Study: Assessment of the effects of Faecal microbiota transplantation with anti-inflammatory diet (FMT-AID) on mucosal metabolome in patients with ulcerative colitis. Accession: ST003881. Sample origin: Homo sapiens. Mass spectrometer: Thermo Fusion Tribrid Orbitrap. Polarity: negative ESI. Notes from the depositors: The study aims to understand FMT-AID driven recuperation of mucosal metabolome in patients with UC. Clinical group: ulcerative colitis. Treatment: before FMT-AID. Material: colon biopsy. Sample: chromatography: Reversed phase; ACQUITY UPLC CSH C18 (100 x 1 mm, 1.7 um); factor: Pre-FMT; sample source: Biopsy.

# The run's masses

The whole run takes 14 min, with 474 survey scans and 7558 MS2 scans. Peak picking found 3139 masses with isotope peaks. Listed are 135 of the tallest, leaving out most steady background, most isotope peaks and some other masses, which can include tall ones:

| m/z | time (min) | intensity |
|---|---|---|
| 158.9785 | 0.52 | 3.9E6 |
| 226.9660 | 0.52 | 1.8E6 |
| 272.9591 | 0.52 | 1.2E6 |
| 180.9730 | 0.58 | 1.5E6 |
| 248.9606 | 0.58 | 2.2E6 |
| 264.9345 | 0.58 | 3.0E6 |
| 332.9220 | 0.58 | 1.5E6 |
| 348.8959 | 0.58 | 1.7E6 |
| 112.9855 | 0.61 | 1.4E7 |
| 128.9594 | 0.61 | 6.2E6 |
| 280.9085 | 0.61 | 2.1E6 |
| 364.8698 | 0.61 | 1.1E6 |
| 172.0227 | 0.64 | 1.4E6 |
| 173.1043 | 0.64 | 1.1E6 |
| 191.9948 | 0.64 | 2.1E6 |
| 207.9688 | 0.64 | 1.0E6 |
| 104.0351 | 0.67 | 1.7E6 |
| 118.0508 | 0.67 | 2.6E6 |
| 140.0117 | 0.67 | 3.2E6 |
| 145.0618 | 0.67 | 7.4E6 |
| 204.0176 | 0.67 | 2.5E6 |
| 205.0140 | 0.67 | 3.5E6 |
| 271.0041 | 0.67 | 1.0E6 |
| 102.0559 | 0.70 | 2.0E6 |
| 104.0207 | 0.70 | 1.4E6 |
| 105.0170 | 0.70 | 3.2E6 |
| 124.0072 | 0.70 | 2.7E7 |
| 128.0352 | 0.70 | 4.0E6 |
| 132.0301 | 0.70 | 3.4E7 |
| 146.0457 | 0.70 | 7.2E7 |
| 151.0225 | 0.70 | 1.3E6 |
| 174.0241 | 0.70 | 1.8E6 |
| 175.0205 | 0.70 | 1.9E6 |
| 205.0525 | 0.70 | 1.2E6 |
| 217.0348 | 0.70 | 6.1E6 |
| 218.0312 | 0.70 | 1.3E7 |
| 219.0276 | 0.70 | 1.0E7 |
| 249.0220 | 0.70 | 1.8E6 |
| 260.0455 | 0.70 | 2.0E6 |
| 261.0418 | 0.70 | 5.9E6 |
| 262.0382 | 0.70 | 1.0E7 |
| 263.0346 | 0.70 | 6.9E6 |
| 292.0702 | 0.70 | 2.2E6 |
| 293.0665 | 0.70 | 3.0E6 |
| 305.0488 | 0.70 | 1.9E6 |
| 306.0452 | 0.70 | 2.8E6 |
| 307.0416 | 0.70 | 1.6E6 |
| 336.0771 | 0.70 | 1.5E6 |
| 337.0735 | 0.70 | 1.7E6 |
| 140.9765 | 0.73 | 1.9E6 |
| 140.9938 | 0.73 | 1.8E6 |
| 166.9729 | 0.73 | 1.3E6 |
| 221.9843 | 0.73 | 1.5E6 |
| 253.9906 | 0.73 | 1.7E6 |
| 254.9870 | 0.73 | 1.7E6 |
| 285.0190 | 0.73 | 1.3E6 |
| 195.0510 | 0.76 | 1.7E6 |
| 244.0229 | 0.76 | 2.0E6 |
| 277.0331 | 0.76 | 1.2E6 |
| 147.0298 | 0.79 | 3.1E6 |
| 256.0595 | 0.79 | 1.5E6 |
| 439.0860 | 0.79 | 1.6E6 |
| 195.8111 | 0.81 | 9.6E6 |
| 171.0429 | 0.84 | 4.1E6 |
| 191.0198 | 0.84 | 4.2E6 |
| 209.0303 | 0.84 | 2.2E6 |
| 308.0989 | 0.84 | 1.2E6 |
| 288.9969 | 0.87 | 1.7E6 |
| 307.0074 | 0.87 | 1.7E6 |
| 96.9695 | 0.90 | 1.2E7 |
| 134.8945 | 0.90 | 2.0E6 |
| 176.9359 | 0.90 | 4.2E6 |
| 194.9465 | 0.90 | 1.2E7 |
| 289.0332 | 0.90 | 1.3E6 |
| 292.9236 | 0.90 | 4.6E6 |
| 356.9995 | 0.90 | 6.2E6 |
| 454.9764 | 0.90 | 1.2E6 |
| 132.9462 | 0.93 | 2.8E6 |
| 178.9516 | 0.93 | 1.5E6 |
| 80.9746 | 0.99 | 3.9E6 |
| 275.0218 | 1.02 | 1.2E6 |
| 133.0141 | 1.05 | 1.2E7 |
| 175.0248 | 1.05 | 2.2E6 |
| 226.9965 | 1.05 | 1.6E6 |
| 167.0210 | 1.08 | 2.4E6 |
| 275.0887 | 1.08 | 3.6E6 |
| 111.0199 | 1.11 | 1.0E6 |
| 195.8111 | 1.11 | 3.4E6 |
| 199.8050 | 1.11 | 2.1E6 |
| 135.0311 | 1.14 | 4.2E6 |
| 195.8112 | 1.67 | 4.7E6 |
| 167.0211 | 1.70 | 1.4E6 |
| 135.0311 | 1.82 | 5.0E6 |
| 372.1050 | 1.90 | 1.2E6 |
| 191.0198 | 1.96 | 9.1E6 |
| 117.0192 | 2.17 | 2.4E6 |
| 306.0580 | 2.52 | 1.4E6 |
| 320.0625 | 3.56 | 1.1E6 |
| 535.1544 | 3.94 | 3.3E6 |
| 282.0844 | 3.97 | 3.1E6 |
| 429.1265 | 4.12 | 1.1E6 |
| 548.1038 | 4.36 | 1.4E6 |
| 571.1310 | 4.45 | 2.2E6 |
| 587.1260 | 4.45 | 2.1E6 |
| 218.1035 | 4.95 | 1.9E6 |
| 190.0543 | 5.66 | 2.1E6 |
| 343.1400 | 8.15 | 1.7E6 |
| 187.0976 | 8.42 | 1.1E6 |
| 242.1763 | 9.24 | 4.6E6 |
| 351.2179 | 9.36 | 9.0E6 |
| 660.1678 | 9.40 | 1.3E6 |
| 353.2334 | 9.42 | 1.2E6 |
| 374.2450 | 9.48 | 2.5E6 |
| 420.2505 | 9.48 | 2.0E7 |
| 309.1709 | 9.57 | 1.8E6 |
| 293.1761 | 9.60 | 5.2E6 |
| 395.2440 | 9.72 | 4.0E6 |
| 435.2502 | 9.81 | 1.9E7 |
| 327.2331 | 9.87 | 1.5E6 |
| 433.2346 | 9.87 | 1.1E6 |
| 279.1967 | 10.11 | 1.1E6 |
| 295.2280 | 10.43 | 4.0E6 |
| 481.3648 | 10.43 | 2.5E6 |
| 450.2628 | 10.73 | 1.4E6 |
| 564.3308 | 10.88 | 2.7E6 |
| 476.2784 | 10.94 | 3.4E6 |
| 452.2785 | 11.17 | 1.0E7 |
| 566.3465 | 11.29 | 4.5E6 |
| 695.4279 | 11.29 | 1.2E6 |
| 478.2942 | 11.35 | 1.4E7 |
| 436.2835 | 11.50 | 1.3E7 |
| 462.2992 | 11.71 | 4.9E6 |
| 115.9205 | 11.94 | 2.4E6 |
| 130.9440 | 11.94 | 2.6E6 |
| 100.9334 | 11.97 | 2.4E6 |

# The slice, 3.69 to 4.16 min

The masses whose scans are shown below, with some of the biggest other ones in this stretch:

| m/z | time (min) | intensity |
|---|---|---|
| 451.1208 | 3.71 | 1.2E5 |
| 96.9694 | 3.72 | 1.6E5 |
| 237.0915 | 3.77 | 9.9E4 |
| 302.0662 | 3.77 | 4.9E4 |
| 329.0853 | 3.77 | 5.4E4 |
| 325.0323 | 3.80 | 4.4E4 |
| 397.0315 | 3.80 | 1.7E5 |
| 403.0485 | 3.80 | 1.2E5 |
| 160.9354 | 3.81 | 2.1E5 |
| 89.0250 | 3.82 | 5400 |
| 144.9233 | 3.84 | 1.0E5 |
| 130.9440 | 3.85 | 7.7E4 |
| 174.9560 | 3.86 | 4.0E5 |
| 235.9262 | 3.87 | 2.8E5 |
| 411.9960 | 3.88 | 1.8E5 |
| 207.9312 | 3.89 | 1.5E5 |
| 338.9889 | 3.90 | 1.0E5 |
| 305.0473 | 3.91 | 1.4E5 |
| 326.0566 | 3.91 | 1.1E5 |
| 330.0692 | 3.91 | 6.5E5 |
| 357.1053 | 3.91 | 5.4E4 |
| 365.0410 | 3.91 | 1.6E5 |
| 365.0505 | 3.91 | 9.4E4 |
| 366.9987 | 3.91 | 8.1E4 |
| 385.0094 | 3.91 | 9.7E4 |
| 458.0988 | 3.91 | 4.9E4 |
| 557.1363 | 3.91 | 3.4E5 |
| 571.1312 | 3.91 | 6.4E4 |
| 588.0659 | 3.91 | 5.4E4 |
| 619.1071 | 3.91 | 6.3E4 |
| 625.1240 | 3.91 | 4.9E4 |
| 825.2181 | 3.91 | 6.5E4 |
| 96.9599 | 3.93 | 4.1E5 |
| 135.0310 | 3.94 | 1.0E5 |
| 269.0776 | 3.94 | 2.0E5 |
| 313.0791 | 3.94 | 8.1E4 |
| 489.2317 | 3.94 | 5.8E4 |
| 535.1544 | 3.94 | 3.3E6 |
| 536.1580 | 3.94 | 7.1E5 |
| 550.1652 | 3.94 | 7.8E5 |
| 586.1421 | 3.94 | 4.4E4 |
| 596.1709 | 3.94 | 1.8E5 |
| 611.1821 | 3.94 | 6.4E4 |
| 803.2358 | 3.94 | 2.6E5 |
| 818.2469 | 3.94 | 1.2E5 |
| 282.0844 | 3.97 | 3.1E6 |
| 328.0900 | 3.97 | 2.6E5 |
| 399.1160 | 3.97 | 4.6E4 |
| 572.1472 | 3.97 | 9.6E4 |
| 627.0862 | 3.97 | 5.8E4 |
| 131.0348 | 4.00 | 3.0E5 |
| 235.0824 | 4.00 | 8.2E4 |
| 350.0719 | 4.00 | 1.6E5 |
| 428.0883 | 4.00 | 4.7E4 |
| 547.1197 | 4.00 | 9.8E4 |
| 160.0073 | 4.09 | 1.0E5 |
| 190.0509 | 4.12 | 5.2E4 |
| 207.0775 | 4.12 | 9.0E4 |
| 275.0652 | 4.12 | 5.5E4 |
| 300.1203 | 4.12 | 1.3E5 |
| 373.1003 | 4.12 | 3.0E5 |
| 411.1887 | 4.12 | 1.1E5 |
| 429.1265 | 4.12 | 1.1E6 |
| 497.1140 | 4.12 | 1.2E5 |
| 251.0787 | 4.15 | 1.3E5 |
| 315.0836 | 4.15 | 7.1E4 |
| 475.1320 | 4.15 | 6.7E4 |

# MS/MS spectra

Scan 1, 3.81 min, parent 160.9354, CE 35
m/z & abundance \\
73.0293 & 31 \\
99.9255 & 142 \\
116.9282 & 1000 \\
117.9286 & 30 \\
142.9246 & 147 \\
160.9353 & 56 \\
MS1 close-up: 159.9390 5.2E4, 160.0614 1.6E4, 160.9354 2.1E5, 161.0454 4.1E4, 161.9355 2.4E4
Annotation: Likely inorganic or metal-containing ion.

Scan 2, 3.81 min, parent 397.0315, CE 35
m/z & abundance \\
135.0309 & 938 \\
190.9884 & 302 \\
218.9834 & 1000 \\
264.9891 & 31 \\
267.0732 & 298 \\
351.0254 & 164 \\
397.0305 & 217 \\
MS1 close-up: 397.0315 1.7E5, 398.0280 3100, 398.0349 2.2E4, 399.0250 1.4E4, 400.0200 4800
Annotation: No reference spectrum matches. No confident formula. Losses from the precursor: CH2O2 to 351.0254.

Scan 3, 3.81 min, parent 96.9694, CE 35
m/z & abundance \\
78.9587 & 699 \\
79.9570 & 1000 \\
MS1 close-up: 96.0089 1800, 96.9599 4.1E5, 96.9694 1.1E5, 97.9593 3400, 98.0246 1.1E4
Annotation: Likely inorganic or metal-containing ion. The spectrum may be mixed.

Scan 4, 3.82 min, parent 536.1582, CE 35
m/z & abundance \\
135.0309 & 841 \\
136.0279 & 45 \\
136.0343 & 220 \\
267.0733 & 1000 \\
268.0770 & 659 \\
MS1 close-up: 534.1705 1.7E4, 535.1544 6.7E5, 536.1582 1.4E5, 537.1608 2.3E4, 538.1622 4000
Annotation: Ion formula C20H23N8O10-; adduct and structure open. The selected precursor is its M+1 isotope peak.

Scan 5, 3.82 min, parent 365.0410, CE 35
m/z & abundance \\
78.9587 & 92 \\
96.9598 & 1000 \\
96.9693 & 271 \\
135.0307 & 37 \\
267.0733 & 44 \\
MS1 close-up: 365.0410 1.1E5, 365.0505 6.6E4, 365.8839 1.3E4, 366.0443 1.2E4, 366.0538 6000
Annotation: Likely inorganic or metal-containing ion.

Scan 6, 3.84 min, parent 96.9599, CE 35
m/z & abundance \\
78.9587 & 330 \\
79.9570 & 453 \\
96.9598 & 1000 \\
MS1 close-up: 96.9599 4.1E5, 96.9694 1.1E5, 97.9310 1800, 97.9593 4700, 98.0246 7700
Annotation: Likely inorganic or metal-containing ion.

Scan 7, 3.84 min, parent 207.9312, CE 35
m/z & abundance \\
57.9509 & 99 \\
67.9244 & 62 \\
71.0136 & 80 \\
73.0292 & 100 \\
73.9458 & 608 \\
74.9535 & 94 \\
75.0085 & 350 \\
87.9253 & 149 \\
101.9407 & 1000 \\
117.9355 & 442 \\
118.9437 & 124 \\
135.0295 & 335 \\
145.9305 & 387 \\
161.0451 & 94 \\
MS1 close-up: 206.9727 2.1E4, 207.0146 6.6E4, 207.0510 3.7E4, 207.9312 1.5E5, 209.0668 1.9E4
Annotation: Likely inorganic or metal-containing ion.

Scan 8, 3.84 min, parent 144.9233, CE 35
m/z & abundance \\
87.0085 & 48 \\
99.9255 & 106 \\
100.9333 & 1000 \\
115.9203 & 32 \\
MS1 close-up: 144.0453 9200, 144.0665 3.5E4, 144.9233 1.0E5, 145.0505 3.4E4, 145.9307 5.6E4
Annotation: Likely inorganic or metal-containing ion.

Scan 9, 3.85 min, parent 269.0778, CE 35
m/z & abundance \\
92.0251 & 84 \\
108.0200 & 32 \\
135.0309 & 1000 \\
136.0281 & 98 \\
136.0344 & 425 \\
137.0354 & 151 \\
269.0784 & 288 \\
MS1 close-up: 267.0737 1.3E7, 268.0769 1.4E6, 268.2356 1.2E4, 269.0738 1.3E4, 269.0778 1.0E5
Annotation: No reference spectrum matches. No confident formula.

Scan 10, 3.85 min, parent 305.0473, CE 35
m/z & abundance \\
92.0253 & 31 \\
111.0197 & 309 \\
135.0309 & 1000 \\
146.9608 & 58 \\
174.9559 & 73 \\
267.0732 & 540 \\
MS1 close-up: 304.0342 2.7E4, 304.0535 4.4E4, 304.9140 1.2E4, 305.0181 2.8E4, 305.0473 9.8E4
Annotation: [M+Cl]- of C10H12N4O5, probably Inosine, O=c1nc[nH]c2c1ncn2C1OC(CO)C(O)C1O. Class: Purine nucleosides. The selected precursor is its M+2 isotope peak.

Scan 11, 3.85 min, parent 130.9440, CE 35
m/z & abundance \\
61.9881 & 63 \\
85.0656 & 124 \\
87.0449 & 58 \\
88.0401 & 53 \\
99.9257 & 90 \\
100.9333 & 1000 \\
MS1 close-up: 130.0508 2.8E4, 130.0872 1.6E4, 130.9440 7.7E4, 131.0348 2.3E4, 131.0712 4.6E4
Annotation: Likely inorganic or metal-containing ion.

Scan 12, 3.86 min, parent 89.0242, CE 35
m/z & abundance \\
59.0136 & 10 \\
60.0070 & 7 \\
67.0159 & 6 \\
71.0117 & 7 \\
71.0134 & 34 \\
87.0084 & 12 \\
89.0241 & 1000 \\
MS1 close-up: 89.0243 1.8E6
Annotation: Ion formula C3H5O3-; adduct and structure open.
Fragment ions:
  89.0241 C3H5O3- (precursor)
  71.0134 C3H3O2- (loss of H2O)
  59.0136 C2H3O2- (loss of CH2O)

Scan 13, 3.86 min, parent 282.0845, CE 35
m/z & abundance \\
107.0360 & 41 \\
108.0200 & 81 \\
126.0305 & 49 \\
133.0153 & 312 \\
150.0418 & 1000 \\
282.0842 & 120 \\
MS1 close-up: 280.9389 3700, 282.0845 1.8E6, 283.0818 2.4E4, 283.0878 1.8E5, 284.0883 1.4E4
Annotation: [M-H]-, C10H13N5O5, N=c1nc(O)c2ncn(C3OC(CO)C(O)C3O)c2[nH]1, Guanosine [level 2]. Compound class: Nucleosides, nucleotides, and analogues / Purine nucleosides.
Fragment ions:
  282.0842 C10H12N5O5- (precursor)
  150.0418 C5H4N5O- from *n1cnc2c(O)nc(=N)[nH]c21
  126.0305 C4H4N3O2- (loss of C6H8N2O3)
  108.0200 C4H2N3O- (loss of C6H10N2O4)
  107.0360 C4H3N4- (loss of C6H9NO5)

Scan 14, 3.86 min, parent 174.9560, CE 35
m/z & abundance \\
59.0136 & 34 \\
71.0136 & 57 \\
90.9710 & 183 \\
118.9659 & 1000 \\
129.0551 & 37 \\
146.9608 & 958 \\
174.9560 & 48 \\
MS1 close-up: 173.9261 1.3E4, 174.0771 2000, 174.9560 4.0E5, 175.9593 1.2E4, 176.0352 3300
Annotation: Probably not a sample metabolite as such: calcium adduct ion, CaC3H3O6-.

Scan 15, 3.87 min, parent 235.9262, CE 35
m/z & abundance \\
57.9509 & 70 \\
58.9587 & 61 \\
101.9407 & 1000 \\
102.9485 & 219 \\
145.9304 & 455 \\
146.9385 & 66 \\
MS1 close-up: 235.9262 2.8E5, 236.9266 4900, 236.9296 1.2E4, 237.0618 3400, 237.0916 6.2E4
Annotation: Likely inorganic or metal-containing ion.

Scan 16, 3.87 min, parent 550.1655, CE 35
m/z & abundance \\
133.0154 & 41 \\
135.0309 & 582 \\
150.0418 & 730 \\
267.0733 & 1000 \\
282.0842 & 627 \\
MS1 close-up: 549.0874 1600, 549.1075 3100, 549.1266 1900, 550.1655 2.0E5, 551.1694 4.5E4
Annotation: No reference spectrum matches. No confident formula.

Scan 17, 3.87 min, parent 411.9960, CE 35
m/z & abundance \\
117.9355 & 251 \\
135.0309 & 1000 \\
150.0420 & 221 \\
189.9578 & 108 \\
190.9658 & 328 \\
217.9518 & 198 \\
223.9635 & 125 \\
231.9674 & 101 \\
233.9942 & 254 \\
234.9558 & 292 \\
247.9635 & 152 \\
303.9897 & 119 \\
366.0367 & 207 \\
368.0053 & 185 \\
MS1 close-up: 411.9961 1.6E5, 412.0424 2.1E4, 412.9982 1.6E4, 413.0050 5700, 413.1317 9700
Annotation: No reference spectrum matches. No confident formula. Losses from the precursor: CO2 to 368.0053.

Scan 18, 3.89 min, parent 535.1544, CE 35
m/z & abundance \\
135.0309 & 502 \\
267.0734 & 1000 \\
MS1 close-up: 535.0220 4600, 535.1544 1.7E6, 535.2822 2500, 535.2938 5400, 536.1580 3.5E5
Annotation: Ion formula C20H23N8O10-; adduct and structure open. Class: Purine nucleosides.
Fragment ions:
  135.0309 C5H3N4O-

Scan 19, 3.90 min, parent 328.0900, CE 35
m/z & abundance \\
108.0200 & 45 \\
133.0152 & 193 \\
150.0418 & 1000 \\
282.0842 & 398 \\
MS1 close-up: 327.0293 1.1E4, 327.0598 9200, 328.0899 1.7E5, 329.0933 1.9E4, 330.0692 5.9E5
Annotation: Appears at about the same time as scan 13, and together they fit one molecule, C10H13N5O5, as [M-H]- there and [M+HCOO]- here. The ion is then C11H14N5O7-.
Fragment ions:
  282.0842 C10H12N5O5- (loss of CH2O2)
  150.0418 C5H4N5O- (loss of C6H10O6)
  108.0200 C4H2N3O-

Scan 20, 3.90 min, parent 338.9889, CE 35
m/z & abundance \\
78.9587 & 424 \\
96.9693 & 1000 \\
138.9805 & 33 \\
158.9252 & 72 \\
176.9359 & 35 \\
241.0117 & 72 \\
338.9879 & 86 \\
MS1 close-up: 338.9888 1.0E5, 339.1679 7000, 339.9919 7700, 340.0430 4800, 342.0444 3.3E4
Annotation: Likely formula C6H14O12P2 ([M-H]-, ion C6H13O12P2-). Class: Organooxygen compounds.
Fragment ions:
  338.9879 C6H13O12P2- (precursor)
  241.0117 C6H10O8P- (loss of H3PO4)
  96.9693 H2O4P-
  78.9587 O3P-

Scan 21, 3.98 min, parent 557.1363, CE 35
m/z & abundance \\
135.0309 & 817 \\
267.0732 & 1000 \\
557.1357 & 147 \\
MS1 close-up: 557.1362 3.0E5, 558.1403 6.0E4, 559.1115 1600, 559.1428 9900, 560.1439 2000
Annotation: Comes out with scan 18, and together they fit one molecule, C20H24N8O10, as [M-H]- there and [M+Na-2H]- here. So this ion is probably C20H22N8NaO10-.
Fragment ions:
  557.1357 C20H22N8NaO10- (precursor)
  267.0732 C10H11N4O5-
  135.0309 C5H3N4O-

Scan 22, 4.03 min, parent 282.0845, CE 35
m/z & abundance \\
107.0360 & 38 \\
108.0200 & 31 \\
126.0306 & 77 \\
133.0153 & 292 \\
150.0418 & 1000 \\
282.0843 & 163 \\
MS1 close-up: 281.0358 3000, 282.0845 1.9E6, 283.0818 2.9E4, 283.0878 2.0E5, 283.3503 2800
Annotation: Neutral formula C10H13N5O5 ([M-H]-); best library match Guanosine, SMILES N=c1nc(O)c2ncn(C3OC(CO)C(O)C3O)c2[nH]1. Compound class: Nucleosides, nucleotides, and analogues / Purine nucleosides.
Fragment ions:
  282.0843 C10H12N5O5- (precursor)
  150.0418 C5H4N5O- from *n1cnc2c(O)nc(=N)[nH]c21
  126.0306 C4H4N3O2- (loss of C6H8N2O3)
  108.0200 C4H2N3O- (loss of C6H10N2O4)
  107.0360 C4H3N4- (loss of C6H9NO5)

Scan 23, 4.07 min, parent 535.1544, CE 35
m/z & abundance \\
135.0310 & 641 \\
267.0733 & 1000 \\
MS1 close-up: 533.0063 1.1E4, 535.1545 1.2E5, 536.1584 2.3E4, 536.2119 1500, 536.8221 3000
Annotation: Ion formula C20H23N8O10-; adduct and structure open. Class: Purine nucleosides.
Fragment ions:
  267.0733 C10H11N4O5-
  135.0310 C5H3N4O-

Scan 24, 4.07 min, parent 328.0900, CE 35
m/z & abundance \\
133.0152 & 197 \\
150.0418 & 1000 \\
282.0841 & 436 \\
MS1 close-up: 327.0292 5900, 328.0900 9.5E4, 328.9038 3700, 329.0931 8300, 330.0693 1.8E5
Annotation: This mass peaks at the same time as that of scan 13, and together they fit one molecule, C10H13N5O5, as [M-H]- there and [M+HCOO]- here. The ion is then C11H14N5O7-.
Fragment ions:
  282.0841 C10H12N5O5- (loss of CH2O2)
  150.0418 C5H4N5O- (loss of C6H10O6)

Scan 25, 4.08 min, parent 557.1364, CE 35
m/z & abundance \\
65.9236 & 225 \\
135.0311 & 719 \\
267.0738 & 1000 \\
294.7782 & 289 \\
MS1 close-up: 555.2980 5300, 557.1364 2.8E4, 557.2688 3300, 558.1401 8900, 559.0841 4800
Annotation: Elutes with scan 18, and together they fit one molecule, C20H24N8O10, as [M-H]- there and [M+Na-2H]- here. So this ion is probably C20H22N8NaO10-.
Fragment ions:
  135.0311 C5H3N4O-

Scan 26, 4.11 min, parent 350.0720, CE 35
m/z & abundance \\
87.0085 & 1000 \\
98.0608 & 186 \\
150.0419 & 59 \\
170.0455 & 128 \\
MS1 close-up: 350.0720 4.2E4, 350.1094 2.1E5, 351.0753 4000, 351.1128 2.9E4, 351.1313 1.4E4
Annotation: This mass peaks at the same time as that of scan 13, and the two masses fit one molecule, C10H13N5O5, as [M-H]- there and [M-H+HCOONa]- here. The ion is then C11H13N5NaO7-.
Fragment ions:
  150.0419 C5H4N5O-
  98.0608 C5H8NO-
  87.0085 C3H3O3-

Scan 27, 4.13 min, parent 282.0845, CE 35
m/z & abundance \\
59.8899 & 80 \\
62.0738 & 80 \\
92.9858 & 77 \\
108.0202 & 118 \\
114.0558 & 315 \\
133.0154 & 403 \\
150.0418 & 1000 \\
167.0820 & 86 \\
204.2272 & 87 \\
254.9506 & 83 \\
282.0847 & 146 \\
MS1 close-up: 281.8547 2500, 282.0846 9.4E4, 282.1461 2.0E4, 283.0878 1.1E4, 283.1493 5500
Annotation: Ion formula C10H12N5O5-; adduct and structure open.
Fragment ions:
  282.0847 C10H12N5O5- (precursor)
  167.0820 C8H11N2O2- (loss of C2HN3O3)
  150.0418 C5H4N5O- (loss of C5H8O4)
  114.0558 C5H8NO2- (loss of C5H4N4O3)
  108.0202 C4H2N3O- (loss of C6H10N2O4)

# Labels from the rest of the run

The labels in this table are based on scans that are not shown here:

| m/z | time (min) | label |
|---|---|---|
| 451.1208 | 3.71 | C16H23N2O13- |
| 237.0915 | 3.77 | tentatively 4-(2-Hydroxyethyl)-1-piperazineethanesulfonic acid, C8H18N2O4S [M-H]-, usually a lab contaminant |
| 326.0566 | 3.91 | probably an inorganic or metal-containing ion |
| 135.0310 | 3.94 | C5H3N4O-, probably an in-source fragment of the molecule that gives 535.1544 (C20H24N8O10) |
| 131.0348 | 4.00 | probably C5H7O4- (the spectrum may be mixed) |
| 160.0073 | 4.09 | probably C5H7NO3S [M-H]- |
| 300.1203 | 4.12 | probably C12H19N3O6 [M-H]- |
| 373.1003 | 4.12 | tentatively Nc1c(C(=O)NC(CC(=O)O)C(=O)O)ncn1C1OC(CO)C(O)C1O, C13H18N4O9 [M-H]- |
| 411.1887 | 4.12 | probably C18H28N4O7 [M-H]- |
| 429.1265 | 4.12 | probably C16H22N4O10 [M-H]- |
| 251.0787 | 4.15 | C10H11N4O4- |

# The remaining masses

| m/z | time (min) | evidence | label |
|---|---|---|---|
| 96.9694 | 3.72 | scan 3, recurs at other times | probably an inorganic or metal-containing ion (perhaps background, or a peak's tail) |
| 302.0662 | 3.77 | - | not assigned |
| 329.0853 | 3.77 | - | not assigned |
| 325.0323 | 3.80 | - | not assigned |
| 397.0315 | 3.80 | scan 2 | not assigned |
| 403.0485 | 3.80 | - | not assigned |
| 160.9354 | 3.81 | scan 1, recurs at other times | probably an inorganic or metal-containing ion (perhaps background, or a peak's tail) |
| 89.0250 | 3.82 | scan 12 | C3H5O3- |
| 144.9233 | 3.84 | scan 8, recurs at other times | probably an inorganic or metal-containing ion (perhaps background, or a peak's tail) |
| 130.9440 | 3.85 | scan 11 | probably an inorganic or metal-containing ion |
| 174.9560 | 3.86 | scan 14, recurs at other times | probably a calcium adduct ion (perhaps background, or a peak's tail) |
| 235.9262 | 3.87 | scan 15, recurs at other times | probably an inorganic or metal-containing ion (perhaps background, or a peak's tail) |
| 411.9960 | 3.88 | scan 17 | not assigned |
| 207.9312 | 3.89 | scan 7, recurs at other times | probably an inorganic or metal-containing ion (perhaps background, or a peak's tail) |
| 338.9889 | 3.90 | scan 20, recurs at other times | probably C6H14O12P2 [M-H]- (perhaps background, or a peak's tail) |
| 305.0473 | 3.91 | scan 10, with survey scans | probably an isotope peak of 303.0503 |
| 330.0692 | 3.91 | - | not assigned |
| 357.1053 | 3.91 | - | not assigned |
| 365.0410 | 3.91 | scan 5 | probably an inorganic or metal-containing ion |
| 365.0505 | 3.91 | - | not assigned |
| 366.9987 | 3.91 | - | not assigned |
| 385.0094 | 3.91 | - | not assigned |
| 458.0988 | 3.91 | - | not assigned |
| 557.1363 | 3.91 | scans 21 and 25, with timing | probably [M+Na-2H]- of the molecule that gives 535.1544 (C20H24N8O10) |
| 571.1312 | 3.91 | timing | probably [M+Cl]- of the molecule that gives 535.1544 (C20H24N8O10) |
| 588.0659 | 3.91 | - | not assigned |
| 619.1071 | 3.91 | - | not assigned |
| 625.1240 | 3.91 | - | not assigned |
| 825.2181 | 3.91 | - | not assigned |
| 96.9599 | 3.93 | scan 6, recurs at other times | probably an inorganic or metal-containing ion (perhaps background, or a peak's tail) |
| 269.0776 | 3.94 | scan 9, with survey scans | probably an isotope peak of 267.0736 |
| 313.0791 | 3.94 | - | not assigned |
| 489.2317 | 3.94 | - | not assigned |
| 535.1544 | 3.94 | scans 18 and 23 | C20H23N8O10-, which with 571.1312, 557.1363 and 135.0310 fits [M-H]- of C20H24N8O10 |
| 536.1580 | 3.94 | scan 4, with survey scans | probably an isotope peak of 535.1544 |
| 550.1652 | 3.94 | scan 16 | not assigned |
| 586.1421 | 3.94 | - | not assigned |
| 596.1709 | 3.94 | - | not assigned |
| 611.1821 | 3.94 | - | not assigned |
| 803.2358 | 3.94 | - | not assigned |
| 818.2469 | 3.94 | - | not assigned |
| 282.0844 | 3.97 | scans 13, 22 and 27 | putatively Guanosine, C10H13N5O5 [M-H]- |
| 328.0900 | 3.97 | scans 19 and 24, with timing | probably [M+HCOO]- of the molecule that gives 282.0844 (putatively Guanosine) |
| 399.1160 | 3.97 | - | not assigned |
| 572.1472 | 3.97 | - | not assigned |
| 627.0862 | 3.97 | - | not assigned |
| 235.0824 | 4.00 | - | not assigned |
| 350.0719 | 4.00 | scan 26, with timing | probably [M-H+HCOONa]- of the molecule that gives 282.0844 (putatively Guanosine) |
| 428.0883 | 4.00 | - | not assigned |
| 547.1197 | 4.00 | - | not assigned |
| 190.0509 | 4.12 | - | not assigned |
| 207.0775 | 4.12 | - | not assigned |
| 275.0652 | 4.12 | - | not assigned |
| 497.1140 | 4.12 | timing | probably [M-H+HCOONa]- of the molecule that gives 429.1265 (C16H22N4O10) |
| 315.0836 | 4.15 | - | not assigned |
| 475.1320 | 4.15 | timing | probably [M+HCOO]- of the molecule that gives 429.1265 (C16H22N4O10) |

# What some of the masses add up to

- At 3.94 min, 4 masses probably come from one molecule, C20H24N8O10: 535.1544 [M-H]-, 571.1312 [M+Cl]-, 557.1363 [M+Na-2H]- and 135.0310 fragment.
- At 3.97 min, 3 masses probably come from one molecule, putatively Guanosine (C10H13N5O5): 282.0844 [M-H]-, 328.0900 [M+HCOO]- and 350.0719 [M-H+HCOONa]-.
- At 4.12 min, 3 masses probably come from one molecule, C16H22N4O10: 429.1265 [M-H]-, 475.1320 [M+HCOO]- and 497.1140 [M-H+HCOONa]-.